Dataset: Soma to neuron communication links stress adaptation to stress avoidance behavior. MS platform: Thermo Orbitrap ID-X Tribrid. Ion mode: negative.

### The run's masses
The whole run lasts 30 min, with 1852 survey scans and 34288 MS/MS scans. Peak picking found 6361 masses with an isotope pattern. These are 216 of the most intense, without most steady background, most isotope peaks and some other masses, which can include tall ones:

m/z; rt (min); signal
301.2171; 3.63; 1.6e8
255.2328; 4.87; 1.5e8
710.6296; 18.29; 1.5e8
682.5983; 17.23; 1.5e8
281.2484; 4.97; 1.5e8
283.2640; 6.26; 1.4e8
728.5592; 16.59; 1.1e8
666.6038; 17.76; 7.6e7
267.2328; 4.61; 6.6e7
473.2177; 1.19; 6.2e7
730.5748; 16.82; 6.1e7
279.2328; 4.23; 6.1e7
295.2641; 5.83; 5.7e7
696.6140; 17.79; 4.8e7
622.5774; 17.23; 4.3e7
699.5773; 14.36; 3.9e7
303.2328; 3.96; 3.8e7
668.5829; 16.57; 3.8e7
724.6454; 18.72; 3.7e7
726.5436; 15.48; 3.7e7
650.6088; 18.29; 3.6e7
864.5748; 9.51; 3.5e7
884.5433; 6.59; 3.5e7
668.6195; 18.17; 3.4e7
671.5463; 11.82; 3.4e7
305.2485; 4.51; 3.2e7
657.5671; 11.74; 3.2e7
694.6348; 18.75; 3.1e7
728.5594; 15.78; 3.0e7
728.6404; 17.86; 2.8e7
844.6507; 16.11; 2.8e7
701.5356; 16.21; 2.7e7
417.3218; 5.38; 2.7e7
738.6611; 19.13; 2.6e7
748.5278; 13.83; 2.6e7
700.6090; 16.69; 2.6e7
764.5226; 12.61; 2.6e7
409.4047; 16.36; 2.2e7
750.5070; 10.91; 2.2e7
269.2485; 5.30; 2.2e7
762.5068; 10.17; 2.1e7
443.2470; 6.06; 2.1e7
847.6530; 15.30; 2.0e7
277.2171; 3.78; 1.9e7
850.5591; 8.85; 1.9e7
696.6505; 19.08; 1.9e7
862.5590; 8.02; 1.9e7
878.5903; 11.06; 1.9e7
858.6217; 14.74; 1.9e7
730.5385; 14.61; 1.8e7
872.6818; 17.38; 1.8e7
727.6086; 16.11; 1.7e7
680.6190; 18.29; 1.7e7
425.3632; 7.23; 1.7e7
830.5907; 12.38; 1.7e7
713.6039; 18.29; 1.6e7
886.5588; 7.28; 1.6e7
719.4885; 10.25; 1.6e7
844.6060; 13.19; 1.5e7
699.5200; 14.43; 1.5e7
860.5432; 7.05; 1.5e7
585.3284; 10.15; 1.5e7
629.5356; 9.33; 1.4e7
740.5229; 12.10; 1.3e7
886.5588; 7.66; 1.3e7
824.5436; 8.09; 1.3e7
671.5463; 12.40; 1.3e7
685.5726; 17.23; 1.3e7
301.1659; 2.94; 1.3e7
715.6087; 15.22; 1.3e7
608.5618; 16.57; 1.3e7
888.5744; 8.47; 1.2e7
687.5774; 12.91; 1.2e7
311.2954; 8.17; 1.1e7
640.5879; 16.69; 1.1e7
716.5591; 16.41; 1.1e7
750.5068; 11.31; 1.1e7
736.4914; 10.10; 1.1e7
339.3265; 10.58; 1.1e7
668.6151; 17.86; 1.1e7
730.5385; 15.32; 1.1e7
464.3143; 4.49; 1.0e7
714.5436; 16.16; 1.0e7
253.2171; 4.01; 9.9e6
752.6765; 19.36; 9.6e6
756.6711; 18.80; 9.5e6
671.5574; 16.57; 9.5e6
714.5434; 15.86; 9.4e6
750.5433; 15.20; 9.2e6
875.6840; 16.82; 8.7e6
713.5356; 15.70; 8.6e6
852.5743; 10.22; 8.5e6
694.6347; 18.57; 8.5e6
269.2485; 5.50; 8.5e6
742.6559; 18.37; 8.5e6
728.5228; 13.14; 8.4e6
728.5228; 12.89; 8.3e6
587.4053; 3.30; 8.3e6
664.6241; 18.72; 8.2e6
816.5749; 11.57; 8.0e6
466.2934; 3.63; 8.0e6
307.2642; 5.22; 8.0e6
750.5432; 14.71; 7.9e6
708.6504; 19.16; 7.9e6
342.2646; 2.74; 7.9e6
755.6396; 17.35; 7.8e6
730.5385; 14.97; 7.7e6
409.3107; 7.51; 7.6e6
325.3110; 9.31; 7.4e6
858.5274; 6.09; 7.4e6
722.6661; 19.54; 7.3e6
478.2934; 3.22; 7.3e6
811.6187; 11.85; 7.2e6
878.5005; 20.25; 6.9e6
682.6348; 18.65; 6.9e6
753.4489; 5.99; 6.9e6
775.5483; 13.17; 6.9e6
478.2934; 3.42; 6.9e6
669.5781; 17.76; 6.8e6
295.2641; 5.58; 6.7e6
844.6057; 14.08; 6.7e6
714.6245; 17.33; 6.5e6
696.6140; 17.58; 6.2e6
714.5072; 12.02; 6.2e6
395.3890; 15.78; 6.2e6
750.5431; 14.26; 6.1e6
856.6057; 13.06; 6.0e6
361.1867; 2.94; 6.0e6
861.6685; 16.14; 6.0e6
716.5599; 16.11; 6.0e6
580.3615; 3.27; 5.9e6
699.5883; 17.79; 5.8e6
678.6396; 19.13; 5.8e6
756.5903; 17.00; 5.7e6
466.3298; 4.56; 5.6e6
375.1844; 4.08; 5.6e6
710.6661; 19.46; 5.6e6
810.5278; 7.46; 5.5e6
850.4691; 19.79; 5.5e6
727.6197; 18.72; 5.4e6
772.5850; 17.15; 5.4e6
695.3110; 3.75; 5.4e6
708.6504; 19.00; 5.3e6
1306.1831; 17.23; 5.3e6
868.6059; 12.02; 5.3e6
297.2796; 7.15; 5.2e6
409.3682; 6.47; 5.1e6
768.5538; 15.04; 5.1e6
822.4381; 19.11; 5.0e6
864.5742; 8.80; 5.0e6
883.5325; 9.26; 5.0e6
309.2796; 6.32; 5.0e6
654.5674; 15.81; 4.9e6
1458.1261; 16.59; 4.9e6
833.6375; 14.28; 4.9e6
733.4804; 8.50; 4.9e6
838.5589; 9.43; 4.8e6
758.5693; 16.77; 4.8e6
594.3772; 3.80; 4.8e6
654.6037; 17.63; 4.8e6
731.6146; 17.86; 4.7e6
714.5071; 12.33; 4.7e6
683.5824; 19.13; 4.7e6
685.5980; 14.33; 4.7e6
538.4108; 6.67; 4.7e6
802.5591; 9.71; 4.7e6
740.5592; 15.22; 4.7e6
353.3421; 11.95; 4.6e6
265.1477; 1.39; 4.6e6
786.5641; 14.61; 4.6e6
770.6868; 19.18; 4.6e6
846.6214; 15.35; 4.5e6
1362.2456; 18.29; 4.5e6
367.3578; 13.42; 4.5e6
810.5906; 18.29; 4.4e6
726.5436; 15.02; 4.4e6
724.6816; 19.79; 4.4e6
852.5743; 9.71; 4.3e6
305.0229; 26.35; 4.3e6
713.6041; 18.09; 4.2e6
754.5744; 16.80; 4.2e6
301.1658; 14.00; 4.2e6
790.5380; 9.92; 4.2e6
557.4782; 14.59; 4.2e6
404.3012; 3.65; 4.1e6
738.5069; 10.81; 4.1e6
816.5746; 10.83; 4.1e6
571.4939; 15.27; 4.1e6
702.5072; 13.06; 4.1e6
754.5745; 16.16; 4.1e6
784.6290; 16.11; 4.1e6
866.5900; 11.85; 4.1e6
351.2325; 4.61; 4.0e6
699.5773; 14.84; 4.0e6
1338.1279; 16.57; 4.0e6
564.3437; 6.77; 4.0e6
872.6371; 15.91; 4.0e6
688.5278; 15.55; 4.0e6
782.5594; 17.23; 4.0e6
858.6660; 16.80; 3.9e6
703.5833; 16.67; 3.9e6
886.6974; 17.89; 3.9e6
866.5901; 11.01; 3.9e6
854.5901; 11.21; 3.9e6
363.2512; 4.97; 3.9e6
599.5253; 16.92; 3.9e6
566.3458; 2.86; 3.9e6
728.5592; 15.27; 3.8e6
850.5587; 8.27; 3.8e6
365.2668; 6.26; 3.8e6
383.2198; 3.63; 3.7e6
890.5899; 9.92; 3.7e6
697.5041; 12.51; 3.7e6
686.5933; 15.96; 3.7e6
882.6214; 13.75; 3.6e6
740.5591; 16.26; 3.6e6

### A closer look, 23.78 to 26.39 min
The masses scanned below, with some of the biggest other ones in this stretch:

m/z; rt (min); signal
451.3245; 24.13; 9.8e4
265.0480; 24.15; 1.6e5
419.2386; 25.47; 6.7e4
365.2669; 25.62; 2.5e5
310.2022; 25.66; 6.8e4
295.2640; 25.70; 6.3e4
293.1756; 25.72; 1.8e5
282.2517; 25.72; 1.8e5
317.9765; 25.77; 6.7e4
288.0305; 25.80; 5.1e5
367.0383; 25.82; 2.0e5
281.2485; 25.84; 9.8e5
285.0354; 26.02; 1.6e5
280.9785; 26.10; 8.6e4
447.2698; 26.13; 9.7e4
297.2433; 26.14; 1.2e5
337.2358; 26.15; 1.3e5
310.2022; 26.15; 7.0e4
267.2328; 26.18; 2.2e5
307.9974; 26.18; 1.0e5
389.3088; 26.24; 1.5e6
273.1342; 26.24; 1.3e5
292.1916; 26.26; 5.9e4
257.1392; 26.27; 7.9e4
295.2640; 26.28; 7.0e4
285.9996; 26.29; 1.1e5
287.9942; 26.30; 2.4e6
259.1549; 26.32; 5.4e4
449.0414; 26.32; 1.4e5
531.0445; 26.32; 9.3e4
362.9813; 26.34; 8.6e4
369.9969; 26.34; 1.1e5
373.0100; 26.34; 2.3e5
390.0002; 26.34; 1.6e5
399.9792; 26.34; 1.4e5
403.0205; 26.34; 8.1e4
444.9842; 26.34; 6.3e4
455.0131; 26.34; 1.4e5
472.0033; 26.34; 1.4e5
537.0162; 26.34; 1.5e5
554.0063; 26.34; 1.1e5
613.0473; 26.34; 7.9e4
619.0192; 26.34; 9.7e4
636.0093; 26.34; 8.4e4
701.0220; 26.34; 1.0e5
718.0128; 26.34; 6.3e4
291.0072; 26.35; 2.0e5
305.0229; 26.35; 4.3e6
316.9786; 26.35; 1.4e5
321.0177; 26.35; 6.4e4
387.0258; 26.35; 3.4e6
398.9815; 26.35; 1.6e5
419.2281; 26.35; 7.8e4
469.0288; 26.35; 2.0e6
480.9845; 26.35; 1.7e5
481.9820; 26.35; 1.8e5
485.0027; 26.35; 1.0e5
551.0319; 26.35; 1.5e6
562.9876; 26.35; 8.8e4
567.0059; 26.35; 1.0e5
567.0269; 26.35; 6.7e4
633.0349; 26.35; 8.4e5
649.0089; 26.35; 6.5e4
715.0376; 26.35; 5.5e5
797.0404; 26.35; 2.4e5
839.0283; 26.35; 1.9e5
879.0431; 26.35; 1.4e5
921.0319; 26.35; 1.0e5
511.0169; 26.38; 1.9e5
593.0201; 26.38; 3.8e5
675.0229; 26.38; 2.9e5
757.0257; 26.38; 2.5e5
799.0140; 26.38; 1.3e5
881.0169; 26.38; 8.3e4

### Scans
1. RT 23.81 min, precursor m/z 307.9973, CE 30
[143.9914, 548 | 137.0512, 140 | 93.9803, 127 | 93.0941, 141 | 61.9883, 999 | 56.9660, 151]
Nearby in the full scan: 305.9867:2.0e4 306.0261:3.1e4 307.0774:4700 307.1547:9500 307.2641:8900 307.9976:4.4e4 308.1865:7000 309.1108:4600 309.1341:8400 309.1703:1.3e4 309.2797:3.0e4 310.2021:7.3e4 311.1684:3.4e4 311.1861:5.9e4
Probably not a sample metabolite as such: salt cluster ion, C6H9NO9Na3-.

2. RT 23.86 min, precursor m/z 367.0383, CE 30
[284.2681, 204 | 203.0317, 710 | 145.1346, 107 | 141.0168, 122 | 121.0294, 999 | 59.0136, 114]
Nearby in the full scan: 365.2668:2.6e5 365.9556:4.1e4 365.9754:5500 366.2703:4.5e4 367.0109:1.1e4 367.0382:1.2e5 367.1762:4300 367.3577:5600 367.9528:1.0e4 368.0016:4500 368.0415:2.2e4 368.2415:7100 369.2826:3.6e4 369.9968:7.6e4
Unknown.

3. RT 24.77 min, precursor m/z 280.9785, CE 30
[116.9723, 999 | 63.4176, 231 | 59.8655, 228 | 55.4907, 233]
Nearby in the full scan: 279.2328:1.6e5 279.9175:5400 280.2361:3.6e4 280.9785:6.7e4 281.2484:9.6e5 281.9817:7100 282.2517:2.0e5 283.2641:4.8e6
Probably not a sample metabolite as such: salt cluster ion, C6H9O6ClNa3-. A better scan would help confirm this. The spectrum may be mixed.

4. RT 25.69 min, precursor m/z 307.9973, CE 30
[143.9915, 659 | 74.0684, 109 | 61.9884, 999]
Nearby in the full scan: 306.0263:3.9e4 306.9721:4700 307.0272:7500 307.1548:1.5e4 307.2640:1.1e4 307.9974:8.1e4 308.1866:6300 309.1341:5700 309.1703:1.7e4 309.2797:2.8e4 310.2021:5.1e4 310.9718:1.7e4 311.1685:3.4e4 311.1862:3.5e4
Probably not a sample metabolite as such: salt cluster ion, C6H9NO9Na3-.

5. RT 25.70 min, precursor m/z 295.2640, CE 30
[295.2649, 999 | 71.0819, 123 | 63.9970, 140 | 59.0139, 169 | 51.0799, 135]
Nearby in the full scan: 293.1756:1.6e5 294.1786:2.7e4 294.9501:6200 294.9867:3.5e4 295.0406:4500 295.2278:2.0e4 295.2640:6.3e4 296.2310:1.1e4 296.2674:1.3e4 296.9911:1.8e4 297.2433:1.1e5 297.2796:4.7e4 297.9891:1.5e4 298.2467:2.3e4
Best ion formula, uncertain: C19H35O2-. A better scan would help confirm this. The spectrum may be mixed.

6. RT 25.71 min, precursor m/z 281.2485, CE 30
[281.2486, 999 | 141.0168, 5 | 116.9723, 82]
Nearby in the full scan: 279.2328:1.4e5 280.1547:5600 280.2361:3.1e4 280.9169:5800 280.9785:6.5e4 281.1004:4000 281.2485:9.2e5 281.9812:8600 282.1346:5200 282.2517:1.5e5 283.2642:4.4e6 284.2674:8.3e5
Best ion formula, uncertain: C18H33O2-. A better scan would help confirm this.

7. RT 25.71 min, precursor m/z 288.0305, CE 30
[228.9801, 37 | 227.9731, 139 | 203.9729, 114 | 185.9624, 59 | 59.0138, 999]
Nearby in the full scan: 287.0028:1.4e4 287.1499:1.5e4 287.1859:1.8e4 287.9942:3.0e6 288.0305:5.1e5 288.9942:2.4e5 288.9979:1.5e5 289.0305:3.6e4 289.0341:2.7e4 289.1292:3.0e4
Formula candidates: C7H15NO7PS- 0.10. The spectrum may be mixed.

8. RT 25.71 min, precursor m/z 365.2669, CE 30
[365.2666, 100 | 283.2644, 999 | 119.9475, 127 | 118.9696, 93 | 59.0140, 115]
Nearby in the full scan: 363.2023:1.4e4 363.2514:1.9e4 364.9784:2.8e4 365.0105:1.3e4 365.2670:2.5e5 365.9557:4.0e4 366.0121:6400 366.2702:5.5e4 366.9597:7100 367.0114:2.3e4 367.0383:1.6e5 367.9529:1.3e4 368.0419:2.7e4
Best ion formula, uncertain: C20H38NaO4-. This ion alone may not settle the call.
Peak assignments: 59.0140 C2H3O2-; 283.2644 C18H35O2- loss of C2H3NaO2; 365.2666 C20H38NaO4- precursor

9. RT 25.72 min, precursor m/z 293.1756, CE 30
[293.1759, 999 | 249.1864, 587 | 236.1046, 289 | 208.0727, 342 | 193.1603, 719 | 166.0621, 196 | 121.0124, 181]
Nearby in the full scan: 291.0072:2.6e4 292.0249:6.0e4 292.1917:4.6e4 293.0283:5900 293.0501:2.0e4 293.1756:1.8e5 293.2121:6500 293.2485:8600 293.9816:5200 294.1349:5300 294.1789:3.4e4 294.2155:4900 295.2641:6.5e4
C17H25O4-; most likely C17H26O4 as [M-H]-. No structure assigned.
Peak assignments: 193.1603 C13H21O-; 236.1046 C13H16O4-•; 249.1864 C16H25O2- loss of CO2; 293.1759 C17H25O4- precursor

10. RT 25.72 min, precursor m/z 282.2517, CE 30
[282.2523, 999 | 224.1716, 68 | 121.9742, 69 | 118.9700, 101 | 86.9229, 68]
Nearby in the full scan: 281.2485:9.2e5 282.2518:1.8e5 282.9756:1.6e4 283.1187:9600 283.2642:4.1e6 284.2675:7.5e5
Best ion formula, uncertain: C18H33O2-. What was isolated is the M+1 isotope of that ion.

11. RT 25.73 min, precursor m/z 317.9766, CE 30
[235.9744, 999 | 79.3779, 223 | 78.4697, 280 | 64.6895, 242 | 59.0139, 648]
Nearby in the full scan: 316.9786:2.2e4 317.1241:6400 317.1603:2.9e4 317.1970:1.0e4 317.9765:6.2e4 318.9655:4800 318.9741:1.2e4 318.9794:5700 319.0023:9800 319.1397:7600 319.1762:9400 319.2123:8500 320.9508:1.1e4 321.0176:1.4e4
Probably not a sample metabolite as such: salt cluster ion, C6H11NO8PNaK-. A better scan would help confirm this.

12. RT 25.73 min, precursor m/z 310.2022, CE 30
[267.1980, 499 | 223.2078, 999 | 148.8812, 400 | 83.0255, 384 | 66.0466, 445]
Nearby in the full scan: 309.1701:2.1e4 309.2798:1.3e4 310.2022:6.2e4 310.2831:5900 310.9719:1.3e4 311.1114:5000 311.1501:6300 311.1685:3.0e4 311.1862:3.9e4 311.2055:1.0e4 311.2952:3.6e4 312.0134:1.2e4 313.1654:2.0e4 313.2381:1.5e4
Best ion formula, uncertain: C17H28NO4-. A better scan would help confirm this.

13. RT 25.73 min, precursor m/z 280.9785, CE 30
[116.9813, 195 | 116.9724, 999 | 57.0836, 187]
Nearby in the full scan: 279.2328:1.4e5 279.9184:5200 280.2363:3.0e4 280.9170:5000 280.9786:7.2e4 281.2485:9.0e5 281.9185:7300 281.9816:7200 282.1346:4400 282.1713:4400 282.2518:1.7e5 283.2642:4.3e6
Probably not a sample metabolite as such: salt cluster ion, C6H9O6ClNa3-. A better scan would help confirm this. The spectrum may be mixed.

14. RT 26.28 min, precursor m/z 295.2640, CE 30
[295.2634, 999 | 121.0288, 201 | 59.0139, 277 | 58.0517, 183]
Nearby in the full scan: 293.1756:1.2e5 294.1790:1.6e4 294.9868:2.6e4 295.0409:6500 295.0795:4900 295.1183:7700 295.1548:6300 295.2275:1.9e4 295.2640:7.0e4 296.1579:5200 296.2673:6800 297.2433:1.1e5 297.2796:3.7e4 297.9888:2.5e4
Best ion formula, uncertain: C19H35O2-. A better scan would help confirm this.

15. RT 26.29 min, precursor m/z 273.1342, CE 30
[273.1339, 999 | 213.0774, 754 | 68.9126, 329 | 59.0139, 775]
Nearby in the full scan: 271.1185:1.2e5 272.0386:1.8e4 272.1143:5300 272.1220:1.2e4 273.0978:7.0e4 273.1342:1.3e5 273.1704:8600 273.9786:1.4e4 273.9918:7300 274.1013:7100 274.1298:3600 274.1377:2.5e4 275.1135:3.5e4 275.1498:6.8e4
Best ion formula, uncertain: C13H21O6-.
Peak assignments: 59.0139 C2H3O2-; 213.0774 C10H13O5- loss of C3H8O; 273.1339 C13H21O6- precursor

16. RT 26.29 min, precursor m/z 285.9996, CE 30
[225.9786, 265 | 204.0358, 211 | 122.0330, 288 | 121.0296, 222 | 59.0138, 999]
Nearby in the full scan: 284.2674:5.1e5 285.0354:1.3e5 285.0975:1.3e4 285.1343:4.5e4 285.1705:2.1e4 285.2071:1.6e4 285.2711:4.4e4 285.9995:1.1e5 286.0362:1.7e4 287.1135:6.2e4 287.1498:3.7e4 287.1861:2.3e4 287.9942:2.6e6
Formula candidates: C7H10Cl2N3O5- 0.19; C6H10ClN3O6P- 0.16. Precursor loses C2H4O2 to 225.9786.

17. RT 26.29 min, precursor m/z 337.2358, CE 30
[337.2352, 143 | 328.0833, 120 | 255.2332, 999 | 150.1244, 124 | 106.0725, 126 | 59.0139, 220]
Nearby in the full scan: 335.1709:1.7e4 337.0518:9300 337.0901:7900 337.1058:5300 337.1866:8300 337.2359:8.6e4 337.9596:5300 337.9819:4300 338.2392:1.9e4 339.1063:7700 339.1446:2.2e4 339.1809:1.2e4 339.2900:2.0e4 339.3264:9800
Best ion formula, uncertain: C18H34NaO4-. This ion alone may not settle the call.
Peak assignments: 59.0139 C2H3O2-; 255.2332 C16H31O2- loss of C2H3NaO2; 337.2352 C18H34NaO4- precursor

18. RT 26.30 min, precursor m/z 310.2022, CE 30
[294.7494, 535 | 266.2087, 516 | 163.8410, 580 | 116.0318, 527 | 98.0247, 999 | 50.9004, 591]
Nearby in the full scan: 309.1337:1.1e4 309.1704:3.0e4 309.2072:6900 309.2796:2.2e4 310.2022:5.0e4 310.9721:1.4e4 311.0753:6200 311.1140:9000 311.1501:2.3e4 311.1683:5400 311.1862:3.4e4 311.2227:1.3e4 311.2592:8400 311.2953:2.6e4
Best ion formula, uncertain: C17H28NO4-. A better scan would help confirm this. Some main peaks are unassigned, so the spectrum may be mixed.

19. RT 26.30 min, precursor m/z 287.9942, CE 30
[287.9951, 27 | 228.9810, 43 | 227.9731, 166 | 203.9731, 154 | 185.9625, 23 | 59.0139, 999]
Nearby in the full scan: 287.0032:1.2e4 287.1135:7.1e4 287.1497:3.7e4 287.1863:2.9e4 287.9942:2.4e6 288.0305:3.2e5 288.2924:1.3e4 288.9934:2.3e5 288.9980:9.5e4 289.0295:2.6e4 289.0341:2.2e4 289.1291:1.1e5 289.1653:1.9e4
Formula candidates: C8H8N3O5P2- 0.62; C6H11NO8PS- 0.20. If right, neutral C8H9N3O5P2, [M-H]-. If C8H8N3O5P2-: fragments: 227.9731 C6H4N3O3P2-, 203.9731 C4H4N3O3P2-, 59.0139 C2H3O2-. Precursor loses C2H4O2 to 227.9731.

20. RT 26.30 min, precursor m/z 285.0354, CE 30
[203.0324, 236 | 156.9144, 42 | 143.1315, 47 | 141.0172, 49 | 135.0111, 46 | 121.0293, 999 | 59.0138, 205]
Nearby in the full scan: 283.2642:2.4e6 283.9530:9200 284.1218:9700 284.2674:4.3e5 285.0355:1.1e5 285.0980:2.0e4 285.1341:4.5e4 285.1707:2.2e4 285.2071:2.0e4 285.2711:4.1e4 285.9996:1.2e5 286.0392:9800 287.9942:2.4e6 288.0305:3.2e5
Formula candidates: C10H9N2O8- 0.25. The spectrum may be mixed.

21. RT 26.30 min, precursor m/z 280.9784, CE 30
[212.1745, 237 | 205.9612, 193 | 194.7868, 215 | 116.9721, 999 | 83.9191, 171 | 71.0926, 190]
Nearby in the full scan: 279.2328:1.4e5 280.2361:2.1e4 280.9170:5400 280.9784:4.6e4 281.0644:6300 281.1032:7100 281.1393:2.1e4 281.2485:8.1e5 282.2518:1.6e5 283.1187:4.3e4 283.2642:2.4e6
Likely inorganic or metal-containing ion. The spectrum may be mixed.

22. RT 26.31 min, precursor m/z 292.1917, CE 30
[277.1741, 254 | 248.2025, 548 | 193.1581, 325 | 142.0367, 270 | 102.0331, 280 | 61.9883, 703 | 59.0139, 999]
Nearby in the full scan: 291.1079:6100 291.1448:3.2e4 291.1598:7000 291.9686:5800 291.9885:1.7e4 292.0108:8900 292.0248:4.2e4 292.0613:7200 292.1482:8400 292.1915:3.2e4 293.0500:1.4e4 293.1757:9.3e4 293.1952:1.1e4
Best ion formula, uncertain: C17H26NO3-. A better scan would help confirm this. The spectrum may be mixed.
Peak assignments: 59.0139 C2H3O2-; 248.2025 C16H26NO- loss of CO2

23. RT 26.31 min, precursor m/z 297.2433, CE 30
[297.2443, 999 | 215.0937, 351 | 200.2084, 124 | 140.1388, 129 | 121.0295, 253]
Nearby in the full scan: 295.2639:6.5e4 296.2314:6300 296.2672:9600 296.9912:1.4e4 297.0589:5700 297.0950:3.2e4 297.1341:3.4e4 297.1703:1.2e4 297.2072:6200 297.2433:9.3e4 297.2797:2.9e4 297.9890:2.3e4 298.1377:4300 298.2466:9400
Best ion formula, uncertain: C18H33O3-. A better scan would help confirm this. The spectrum may be mixed.

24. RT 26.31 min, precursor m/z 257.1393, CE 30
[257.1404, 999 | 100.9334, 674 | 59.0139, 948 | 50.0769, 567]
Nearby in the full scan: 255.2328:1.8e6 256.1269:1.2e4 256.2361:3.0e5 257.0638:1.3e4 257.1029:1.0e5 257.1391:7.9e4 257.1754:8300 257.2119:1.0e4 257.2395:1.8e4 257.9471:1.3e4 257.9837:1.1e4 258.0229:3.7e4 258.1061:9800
The ion is C13H21O5-. A better scan would help confirm this. The spectrum may be mixed.

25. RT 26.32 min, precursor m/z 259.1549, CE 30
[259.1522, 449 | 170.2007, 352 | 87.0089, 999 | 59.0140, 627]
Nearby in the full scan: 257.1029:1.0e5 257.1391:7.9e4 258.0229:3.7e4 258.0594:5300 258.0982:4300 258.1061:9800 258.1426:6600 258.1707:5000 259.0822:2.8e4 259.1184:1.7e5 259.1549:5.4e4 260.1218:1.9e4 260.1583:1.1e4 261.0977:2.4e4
C13H23O5-; most likely C13H24O5 as [M-H]-. No structure assigned. The spectrum may be mixed.
Peak assignments: 59.0140 C2H3O2-; 87.0089 C3H3O3-; 259.1522 C13H23O5- precursor

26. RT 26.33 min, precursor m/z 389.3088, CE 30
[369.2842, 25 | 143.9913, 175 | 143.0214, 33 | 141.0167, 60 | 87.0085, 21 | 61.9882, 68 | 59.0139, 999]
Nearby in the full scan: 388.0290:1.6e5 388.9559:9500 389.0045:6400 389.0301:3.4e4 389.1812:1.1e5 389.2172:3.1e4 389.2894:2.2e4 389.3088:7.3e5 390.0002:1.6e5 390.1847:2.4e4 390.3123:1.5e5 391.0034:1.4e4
Formula candidates: C22H45O3S- 0.65. If right, neutral C22H46O3S, [M-H]-.

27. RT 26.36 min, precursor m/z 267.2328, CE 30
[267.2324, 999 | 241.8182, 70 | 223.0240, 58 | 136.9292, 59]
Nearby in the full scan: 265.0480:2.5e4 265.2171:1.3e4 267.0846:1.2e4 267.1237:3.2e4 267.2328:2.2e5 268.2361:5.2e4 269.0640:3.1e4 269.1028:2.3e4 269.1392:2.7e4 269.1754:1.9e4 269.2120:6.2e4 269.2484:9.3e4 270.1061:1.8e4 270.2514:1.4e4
Best ion formula, uncertain: C17H31O2-. A better scan would help confirm this.

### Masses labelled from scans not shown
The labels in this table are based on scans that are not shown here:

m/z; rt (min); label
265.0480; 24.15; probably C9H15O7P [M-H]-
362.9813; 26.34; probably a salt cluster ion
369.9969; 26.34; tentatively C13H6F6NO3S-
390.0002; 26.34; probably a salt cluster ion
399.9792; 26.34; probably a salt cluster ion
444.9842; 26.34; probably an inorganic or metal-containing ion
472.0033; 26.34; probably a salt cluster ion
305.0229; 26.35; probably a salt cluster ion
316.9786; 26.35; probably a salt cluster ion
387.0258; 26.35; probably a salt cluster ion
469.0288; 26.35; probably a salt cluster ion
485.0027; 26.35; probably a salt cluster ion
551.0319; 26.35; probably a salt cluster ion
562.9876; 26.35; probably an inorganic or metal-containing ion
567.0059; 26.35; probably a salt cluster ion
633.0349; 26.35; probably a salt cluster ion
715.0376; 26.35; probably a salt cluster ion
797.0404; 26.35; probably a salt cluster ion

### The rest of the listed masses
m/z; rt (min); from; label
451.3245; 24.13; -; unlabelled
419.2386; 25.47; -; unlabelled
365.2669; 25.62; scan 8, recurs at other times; tentatively C20H38NaO4- (perhaps background, or a peak's tail)
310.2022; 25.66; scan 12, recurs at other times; tentatively C17H28NO4- (perhaps background, or a peak's tail)
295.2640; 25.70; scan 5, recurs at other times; tentatively C19H35O2- (the spectrum may be mixed) (perhaps background, or a peak's tail)
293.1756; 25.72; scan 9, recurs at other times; probably C17H26O4 [M-H]- (perhaps background, or a peak's tail)
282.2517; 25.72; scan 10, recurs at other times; perhaps an isotope peak of C18H33O2- (perhaps background, or a peak's tail)
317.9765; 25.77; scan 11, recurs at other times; probably a salt cluster ion (perhaps background, or a peak's tail)
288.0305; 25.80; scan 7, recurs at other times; unlabelled (perhaps background, or a peak's tail)
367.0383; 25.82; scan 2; unlabelled
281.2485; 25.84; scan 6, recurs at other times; tentatively C18H33O2- (perhaps background, or a peak's tail)
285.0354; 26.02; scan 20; unlabelled
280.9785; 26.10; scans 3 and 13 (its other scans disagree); probably a salt cluster ion
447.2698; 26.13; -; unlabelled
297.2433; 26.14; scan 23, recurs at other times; tentatively C18H33O3- (the spectrum may be mixed) (perhaps background, or a peak's tail)
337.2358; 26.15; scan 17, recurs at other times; tentatively C18H34NaO4- (perhaps background, or a peak's tail)
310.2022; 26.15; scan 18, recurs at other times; tentatively C17H28NO4- (the spectrum may be mixed) (perhaps background, or a peak's tail)
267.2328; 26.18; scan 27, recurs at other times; tentatively C17H31O2- (perhaps background, or a peak's tail)
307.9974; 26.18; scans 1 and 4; probably a salt cluster ion
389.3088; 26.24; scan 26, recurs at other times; unlabelled (perhaps background, or a peak's tail)
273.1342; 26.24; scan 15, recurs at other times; tentatively C13H21O6- (perhaps background, or a peak's tail)
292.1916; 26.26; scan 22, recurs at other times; tentatively C17H26NO3- (the spectrum may be mixed) (perhaps background, or a peak's tail)
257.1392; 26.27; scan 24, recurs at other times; probably C13H21O5- (the spectrum may be mixed) (perhaps background, or a peak's tail)
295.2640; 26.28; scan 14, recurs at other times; tentatively C19H35O2- (perhaps background, or a peak's tail)
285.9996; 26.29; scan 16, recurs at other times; unlabelled (perhaps background, or a peak's tail)
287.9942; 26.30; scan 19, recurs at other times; unlabelled (perhaps background, or a peak's tail)
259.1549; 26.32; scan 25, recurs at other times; probably C13H24O5 [M-H]- (the spectrum may be mixed) (perhaps background, or a peak's tail)
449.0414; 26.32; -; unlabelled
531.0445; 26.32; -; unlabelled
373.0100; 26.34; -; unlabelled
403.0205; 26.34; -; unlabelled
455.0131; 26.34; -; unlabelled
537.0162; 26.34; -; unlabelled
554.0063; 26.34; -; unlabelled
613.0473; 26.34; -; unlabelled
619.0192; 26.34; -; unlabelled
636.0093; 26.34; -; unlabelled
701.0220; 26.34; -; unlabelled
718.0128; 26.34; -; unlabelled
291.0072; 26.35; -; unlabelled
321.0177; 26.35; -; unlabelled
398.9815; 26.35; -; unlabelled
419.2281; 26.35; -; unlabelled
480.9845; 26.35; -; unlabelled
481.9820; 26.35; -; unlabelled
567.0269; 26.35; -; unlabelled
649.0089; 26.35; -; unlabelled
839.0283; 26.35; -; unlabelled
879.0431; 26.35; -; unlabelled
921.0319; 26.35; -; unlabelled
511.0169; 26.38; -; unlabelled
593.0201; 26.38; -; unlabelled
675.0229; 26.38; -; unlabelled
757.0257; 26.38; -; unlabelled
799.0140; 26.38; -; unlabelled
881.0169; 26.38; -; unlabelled